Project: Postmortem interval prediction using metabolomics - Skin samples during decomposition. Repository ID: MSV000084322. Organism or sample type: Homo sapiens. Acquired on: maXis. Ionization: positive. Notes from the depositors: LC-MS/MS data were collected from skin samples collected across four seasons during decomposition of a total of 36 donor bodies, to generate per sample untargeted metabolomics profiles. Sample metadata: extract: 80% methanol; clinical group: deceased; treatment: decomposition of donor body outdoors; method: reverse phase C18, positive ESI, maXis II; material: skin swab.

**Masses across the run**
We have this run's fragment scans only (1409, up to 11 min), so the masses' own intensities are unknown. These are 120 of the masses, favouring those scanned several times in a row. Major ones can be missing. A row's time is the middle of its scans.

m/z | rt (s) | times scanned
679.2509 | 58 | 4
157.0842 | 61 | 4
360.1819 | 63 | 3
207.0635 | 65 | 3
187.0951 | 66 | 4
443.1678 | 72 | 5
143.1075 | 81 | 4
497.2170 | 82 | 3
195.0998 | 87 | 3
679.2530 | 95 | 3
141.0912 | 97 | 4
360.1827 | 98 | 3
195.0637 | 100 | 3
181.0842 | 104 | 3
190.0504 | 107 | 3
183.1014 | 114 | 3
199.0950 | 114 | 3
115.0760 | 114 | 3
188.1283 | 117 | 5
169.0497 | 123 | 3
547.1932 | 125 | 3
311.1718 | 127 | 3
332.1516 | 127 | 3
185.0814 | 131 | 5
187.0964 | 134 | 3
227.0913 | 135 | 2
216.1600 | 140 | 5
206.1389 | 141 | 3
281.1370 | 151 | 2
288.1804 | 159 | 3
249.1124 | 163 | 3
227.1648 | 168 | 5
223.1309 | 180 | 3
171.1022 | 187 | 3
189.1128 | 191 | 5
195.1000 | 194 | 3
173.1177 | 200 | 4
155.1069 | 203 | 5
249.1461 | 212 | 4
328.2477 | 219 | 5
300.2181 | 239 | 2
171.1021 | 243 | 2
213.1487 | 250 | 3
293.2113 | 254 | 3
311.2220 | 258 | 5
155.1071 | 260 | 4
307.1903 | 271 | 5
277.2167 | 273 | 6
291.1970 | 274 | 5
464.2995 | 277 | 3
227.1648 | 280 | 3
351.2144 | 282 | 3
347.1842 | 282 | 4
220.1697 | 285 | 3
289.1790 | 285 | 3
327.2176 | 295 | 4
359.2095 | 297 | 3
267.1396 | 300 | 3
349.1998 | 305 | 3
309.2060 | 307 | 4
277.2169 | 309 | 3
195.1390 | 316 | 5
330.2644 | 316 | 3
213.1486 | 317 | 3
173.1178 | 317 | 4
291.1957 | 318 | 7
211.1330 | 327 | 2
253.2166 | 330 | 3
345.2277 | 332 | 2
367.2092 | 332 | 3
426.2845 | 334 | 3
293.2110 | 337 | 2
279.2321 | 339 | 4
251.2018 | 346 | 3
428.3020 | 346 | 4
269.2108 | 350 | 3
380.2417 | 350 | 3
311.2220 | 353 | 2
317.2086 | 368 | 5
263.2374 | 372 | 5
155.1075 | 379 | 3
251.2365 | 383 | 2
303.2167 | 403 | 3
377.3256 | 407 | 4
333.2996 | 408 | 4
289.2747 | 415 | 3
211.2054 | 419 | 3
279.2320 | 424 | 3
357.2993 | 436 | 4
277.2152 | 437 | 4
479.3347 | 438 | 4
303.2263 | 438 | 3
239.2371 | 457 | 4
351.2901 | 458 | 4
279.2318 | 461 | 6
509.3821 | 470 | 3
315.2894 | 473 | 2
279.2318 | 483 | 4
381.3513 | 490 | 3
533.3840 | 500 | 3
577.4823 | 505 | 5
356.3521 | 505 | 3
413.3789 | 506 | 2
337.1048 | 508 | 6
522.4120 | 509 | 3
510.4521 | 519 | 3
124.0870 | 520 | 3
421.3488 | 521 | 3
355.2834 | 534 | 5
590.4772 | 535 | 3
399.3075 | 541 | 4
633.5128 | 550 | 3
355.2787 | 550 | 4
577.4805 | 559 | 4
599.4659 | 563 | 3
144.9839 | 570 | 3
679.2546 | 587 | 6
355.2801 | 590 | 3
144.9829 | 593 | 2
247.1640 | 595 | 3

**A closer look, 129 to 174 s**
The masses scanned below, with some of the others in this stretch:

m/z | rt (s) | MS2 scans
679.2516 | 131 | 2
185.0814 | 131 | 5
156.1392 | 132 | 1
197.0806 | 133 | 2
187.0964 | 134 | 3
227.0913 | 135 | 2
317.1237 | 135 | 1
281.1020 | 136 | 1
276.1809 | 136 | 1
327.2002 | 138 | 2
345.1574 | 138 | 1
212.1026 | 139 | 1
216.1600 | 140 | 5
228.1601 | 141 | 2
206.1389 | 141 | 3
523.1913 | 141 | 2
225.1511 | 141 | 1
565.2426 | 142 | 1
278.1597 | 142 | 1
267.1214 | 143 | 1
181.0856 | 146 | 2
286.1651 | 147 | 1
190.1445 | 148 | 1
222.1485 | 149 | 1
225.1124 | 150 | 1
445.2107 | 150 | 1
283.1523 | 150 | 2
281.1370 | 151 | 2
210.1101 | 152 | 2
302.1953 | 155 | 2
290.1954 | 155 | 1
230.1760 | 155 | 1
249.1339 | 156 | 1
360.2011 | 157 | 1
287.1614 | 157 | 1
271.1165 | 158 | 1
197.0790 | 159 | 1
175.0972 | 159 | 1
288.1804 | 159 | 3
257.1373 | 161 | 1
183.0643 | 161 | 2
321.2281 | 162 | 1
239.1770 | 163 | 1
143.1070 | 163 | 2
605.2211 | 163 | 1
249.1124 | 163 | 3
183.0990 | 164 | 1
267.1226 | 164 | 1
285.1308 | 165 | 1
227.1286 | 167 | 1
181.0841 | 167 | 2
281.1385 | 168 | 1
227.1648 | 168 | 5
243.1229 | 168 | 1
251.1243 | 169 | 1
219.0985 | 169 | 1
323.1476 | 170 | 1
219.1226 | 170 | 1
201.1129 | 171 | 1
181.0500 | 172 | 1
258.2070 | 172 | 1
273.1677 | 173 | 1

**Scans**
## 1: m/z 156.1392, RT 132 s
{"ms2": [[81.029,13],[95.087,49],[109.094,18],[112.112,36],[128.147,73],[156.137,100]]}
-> The ion is C9H18NO+. This scan alone may not settle the call.

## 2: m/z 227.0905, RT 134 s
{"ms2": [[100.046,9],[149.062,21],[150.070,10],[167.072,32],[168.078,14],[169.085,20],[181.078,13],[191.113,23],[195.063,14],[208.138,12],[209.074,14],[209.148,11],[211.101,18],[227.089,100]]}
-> Best ion formula, uncertain: C11H15O5+. This scan alone may not settle the call.

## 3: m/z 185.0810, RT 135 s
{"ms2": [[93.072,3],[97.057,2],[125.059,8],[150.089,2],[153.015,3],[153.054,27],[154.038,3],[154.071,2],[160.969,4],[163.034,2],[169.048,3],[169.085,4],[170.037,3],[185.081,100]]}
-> [M+H]+ of C9H12O4; best candidate, uncertain: 3,4,5-Trimethoxyphenol, COc1cc(O)cc(OC)c1OC. This scan alone may not settle the call.
Chance of each structure for C9H12O4 [M+H]+:
3,4,5-Trimethoxyphenol, COc1cc(O)cc(OC)c1OC 0.52
COC(=O)C1=C(O)C(C)C=C(O)C1 0.04
2,3,5-trimethoxyphenol, COc1cc(O)c(OC)c(OC)c1 0.04
none of these 0.40
Peak formulas, by exact mass:
125.059 = C7H9O2+
153.054 = C8H9O3+
169.048 = C8H9O4+
185.081 = precursor

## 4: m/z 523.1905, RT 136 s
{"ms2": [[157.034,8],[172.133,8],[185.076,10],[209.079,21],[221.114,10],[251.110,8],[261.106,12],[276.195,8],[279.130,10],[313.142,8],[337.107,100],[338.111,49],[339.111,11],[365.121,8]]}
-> Tentative formulas, best first: C24H31N2O11+ 0.09.

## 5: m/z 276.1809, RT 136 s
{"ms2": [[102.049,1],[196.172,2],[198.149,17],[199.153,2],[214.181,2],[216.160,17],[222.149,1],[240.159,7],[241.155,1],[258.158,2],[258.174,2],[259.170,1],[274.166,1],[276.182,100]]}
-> Likely formula C13H25NO5 ([M+H]+, ion C13H26NO5+).
Peak formulas, by exact mass:
196.172 = C12H22NO+
198.149 = C11H20NO2+
214.181 = C12H24NO2+
216.160 = C11H22NO3+
222.149 = C13H20NO2+
240.159 = C13H22NO3+
276.182 = precursor

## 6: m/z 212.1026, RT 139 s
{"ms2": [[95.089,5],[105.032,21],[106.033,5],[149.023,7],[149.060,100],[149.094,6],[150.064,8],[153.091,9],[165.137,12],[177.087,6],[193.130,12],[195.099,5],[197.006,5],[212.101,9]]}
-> Tentative formulas, best first: C9H14N3O3+ 0.16.

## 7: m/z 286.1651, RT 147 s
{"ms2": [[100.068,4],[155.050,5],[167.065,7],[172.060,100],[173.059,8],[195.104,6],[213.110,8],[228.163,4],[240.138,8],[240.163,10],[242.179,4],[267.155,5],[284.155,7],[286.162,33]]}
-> Likely formula C14H23NO5 ([M+H]+, ion C14H24NO5+). Likely class: Carboxylic acids and derivatives. This scan alone may not settle the call.
Peak formulas, by exact mass:
155.050 = C11H7O+
172.060 = C7H10NO4+
173.059 = C11H9O2+
213.110 = C11H17O4+
286.162 = precursor

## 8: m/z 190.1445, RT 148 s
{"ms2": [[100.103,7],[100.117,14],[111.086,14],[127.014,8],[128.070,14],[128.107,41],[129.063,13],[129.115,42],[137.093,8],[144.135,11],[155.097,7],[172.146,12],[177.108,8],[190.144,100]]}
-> Best ion formula, uncertain: C9H20NO3+. This scan alone may not settle the call.

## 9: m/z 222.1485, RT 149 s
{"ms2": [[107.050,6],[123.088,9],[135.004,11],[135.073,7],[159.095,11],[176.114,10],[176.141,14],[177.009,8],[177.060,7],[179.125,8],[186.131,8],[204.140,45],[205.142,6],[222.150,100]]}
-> Best ion formula, uncertain: C13H20NO2+.

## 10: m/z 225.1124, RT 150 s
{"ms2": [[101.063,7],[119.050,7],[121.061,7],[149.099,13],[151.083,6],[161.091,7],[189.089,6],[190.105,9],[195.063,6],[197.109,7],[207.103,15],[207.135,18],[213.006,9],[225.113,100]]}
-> Neutral losses: H2O to 207.103.

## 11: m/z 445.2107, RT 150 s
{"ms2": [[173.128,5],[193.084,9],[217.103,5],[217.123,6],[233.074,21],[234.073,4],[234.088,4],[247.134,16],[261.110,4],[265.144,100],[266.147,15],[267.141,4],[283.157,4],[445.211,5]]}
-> Likely formula C21H32O10 ([M+H]+, ion C21H33O10+). This scan alone may not settle the call.
Chance of each structure for C21H32O10 [M+H]+:
dihydrophaseic acid 4-O-glucoside, CC(C=CC1(O)C2(C)COC1(C)CC(OC1OC(CO)C(O)C(O)C1O)C2)=CC(=O)O 0.35
none of these 0.65
Peak formulas, by exact mass:
193.084 = C11H13O3+
217.103 = C17H13+
217.123 = C14H17O2+
247.134 = C15H19O3+
265.144 = C15H21O4+
267.141 = C18H19O2+
283.157 = C15H23O5+
445.211 = precursor

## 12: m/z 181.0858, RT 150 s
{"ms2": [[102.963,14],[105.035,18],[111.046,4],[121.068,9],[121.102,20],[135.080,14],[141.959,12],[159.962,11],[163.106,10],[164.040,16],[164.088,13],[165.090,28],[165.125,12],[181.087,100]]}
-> Likely formula C10H12O3 ([M+H]+, ion C10H13O3+).

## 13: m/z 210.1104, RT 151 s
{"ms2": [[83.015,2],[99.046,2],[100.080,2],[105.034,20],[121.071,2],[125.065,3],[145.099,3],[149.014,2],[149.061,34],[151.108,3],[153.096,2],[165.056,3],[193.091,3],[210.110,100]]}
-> The ion is C11H16NO3+. This scan alone may not settle the call.
Peak formulas, by exact mass:
105.034 = C7H5O+
149.061 = C9H9O2+
165.056 = C9H9O3+
210.110 = precursor

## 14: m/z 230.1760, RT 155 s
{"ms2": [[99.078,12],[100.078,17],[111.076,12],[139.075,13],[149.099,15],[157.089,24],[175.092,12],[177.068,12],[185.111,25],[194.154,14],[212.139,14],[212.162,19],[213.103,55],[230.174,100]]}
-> Best ion formula, uncertain: C12H24NO3+. Much of the strong signal is not assigned to this ion.

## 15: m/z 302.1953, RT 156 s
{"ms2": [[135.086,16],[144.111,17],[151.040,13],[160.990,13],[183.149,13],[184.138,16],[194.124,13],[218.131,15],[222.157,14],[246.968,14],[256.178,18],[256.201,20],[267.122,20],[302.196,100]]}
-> Best ion formula, uncertain: C15H28NO5+. This scan alone may not settle the call. Much of the strong signal is not assigned to this ion.

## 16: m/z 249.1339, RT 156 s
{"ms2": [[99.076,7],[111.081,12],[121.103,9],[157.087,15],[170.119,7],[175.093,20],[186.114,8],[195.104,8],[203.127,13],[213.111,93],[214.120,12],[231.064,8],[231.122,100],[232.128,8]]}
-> Tentatively the lipid MG 8:1;O2 (C11H20O6, [M+H]+).
Peak formulas, by exact mass:
111.081 = C7H11O+
157.087 = C8H13O3+
195.104 = C11H15O3+
203.127 = C10H19O4+
213.111 = C11H17O4+
231.122 = C11H19O5+

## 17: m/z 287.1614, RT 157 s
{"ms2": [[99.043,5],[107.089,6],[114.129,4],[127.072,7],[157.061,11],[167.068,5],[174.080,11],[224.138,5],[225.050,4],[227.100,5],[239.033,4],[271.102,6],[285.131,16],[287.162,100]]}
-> Low-mass fragments fit 114.129 C7H16N+.

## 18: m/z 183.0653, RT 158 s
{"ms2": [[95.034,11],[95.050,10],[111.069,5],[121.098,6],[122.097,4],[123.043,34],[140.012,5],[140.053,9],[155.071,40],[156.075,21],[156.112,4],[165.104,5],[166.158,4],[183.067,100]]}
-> Likely formula C9H10O4 ([M+H]+, ion C9H11O4+).
Chance of each structure for C9H10O4 [M+H]+:
Syringaldehyde, COc1cc(C=O)cc(OC)c1O 0.44
1,6-dioxaspiro[4.4]nona-2,8-dien-4-yl acetate, CC(=O)OC1C=COC12C=CCO2 0.14
4,5-dihydroxy-2-methoxy-3-methylbenzaldehyde, COc1c(C=O)cc(O)c(O)c1C 0.05
none of these 0.37
Peak formulas, by exact mass:
95.034 = C2H7O4+
95.050 = C6H7O+
123.043 = C7H7O2+
155.071 = C8H11O3+
183.067 = precursor

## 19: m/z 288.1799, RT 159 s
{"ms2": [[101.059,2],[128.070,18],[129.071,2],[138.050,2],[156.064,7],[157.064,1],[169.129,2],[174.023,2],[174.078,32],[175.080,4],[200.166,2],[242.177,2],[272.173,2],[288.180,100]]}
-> Likely formula C14H25NO5 ([M+H]+, ion C14H26NO5+).
Peak formulas, by exact mass:
101.059 = C5H9O2+
128.070 = C6H10NO2+
156.064 = C7H10NO3+
157.064 = C11H9O+
174.078 = C7H12NO4+
200.166 = C11H22NO2+
242.177 = C13H24NO3+
288.180 = precursor

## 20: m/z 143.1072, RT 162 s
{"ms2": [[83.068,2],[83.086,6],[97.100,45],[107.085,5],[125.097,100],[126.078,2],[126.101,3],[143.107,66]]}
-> The ion is C8H15O2+. Likely class: Lactones.
Peak formulas, by exact mass:
83.086 = C6H11+
97.100 = C7H13+
107.085 = C8H11+
125.097 = C8H13O+
143.107 = precursor

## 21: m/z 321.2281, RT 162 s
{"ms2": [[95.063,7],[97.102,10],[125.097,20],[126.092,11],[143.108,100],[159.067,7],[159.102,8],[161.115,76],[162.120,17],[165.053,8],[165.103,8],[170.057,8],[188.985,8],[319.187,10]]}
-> The ion is C16H33O6+. This scan alone may not settle the call.
Peak formulas, by exact mass:
97.102 = C7H13+
125.097 = C8H13O+
143.108 = C8H15O2+
159.067 = C7H11O4+
159.102 = C8H15O3+

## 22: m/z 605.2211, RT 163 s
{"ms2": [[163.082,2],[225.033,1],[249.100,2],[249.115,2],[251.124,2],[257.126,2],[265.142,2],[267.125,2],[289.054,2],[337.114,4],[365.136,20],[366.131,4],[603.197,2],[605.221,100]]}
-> Tentatively Lyoniresinol 9'-glucoside, COc1cc(C2c3c(cc(OC)c(O)c3OC)CC(CO)C2COC2OC(CO)C(O)C(O)C2O)cc(OC)c1O or a related isomer (C28H38O13, [M+Na]+). This scan alone may not settle the call.
Peak formulas, by exact mass:
249.115 = C14H17O4+
251.124 = C12H20NaO4+
257.126 = C9H21O8+
267.125 = C14H19O5+
365.136 = C20H22NaO5+
605.221 = precursor

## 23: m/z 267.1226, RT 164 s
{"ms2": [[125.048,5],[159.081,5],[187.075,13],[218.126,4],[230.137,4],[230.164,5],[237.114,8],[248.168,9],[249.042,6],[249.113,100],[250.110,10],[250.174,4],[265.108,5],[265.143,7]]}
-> Best ion formula, uncertain: C14H19O5+.
Peak formulas, by exact mass:
159.081 = C11H11O+
187.075 = C12H11O2+
237.114 = C13H17O4+
249.113 = C14H17O4+

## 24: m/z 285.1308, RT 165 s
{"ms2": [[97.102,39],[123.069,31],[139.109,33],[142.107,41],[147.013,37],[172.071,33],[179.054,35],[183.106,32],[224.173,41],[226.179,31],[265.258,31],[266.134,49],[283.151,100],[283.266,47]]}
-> Low-mass fragments fit 97.102 C7H13+.

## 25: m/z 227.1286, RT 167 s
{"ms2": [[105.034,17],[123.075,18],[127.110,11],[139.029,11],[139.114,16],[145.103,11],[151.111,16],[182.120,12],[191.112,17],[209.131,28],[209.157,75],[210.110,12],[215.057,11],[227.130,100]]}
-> The ion is C12H19O4+. This scan alone may not settle the call. Much of the strong signal is not assigned to this ion.

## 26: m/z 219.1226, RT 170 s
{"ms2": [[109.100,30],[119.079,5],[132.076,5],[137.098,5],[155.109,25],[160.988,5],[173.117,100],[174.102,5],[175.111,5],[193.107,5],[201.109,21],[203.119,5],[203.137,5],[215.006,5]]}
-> Likely formula C10H18O5 ([M+H]+, ion C10H19O5+). This scan alone may not settle the call.
Peak formulas, by exact mass:
109.100 = C8H13+
173.117 = C9H17O3+
193.107 = C8H17O5+

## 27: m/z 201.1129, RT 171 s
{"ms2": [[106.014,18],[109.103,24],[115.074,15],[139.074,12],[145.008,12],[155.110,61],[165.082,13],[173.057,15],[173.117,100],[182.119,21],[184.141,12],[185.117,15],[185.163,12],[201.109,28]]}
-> Elutes with scan 26, and the two masses fit one molecule, C10H18O5, as [M+H]+ there and [M+H-H2O]+ here. Without that clue: Tentatively Camphoric acid, CC1(C(=O)O)CCC(C(=O)O)C1(C)C or a related isomer (C10H16O4, [M+H]+).

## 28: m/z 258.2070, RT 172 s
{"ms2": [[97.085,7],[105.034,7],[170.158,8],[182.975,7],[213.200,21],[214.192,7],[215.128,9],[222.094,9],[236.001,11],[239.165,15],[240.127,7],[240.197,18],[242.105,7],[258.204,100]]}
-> Best ion formula, uncertain: C14H28NO3+. This scan alone may not settle the call.

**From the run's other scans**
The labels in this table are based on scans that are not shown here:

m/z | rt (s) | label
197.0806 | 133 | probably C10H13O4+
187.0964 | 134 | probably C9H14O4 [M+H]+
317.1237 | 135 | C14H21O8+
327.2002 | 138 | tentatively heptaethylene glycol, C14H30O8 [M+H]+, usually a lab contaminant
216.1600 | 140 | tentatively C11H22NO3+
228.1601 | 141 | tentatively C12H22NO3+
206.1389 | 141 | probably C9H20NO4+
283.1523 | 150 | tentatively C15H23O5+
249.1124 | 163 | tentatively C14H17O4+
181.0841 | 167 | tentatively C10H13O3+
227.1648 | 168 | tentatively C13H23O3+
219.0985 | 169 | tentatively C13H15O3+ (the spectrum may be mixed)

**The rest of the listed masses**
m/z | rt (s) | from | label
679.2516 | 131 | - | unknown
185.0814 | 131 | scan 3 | tentatively 3,4,5-Trimethoxyphenol, C9H12O4 [M+H]+
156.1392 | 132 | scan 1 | probably C9H18NO+
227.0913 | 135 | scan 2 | tentatively C11H15O5+
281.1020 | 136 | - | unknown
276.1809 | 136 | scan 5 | probably C13H25NO5 [M+H]+
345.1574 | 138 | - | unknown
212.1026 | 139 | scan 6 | unknown
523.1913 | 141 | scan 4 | unknown
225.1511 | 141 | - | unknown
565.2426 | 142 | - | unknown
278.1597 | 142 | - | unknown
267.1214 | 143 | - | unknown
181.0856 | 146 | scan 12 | probably C10H12O3 [M+H]+
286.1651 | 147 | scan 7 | probably C14H23NO5 [M+H]+
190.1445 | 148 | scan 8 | tentatively C9H20NO3+
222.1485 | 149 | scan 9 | tentatively C13H20NO2+
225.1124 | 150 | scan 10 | unknown
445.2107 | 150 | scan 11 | probably C21H32O10 [M+H]+
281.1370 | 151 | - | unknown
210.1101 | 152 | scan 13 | probably C11H16NO3+
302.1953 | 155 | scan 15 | tentatively C15H28NO5+ (the spectrum may be mixed)
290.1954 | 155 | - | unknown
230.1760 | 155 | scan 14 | tentatively C12H24NO3+ (the spectrum may be mixed)
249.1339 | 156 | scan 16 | tentatively MG 8:1;O2, C11H20O6 [M+H]+
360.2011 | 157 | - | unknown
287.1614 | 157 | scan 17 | unknown
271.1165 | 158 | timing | probably [M+Na]+ of the molecule that gives 249.1339 (tentatively MG 8:1;O2)
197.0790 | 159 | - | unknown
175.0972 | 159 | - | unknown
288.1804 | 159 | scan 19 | probably C14H25NO5 [M+H]+
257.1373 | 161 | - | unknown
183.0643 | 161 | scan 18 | probably C9H10O4 [M+H]+
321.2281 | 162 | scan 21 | probably C16H33O6+
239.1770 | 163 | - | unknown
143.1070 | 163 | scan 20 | C8H15O2+
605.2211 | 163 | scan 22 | tentatively Lyoniresinol 9'-glucoside or an isomer, C28H38O13 [M+Na]+
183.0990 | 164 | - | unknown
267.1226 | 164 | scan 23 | tentatively C14H19O5+
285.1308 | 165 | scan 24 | unknown
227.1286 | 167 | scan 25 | probably C12H19O4+ (the spectrum may be mixed)
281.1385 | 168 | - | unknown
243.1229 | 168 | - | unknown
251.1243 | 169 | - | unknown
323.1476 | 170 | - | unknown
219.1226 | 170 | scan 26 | probably C10H18O5 [M+H]+
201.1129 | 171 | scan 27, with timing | tentatively Camphoric acid or an isomer, C10H16O4 [M+H]+, though it may just be [M+H-H2O]+ of the molecule that gives 219.1226 (C10H18O5)
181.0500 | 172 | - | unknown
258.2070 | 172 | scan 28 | tentatively C14H28NO3+
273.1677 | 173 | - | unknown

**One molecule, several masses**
- At 156 s, 2 masses probably come from one molecule, tentatively MG 8:1;O2 (C11H20O6): 249.1339 [M+H]+ and 271.1165 [M+Na]+.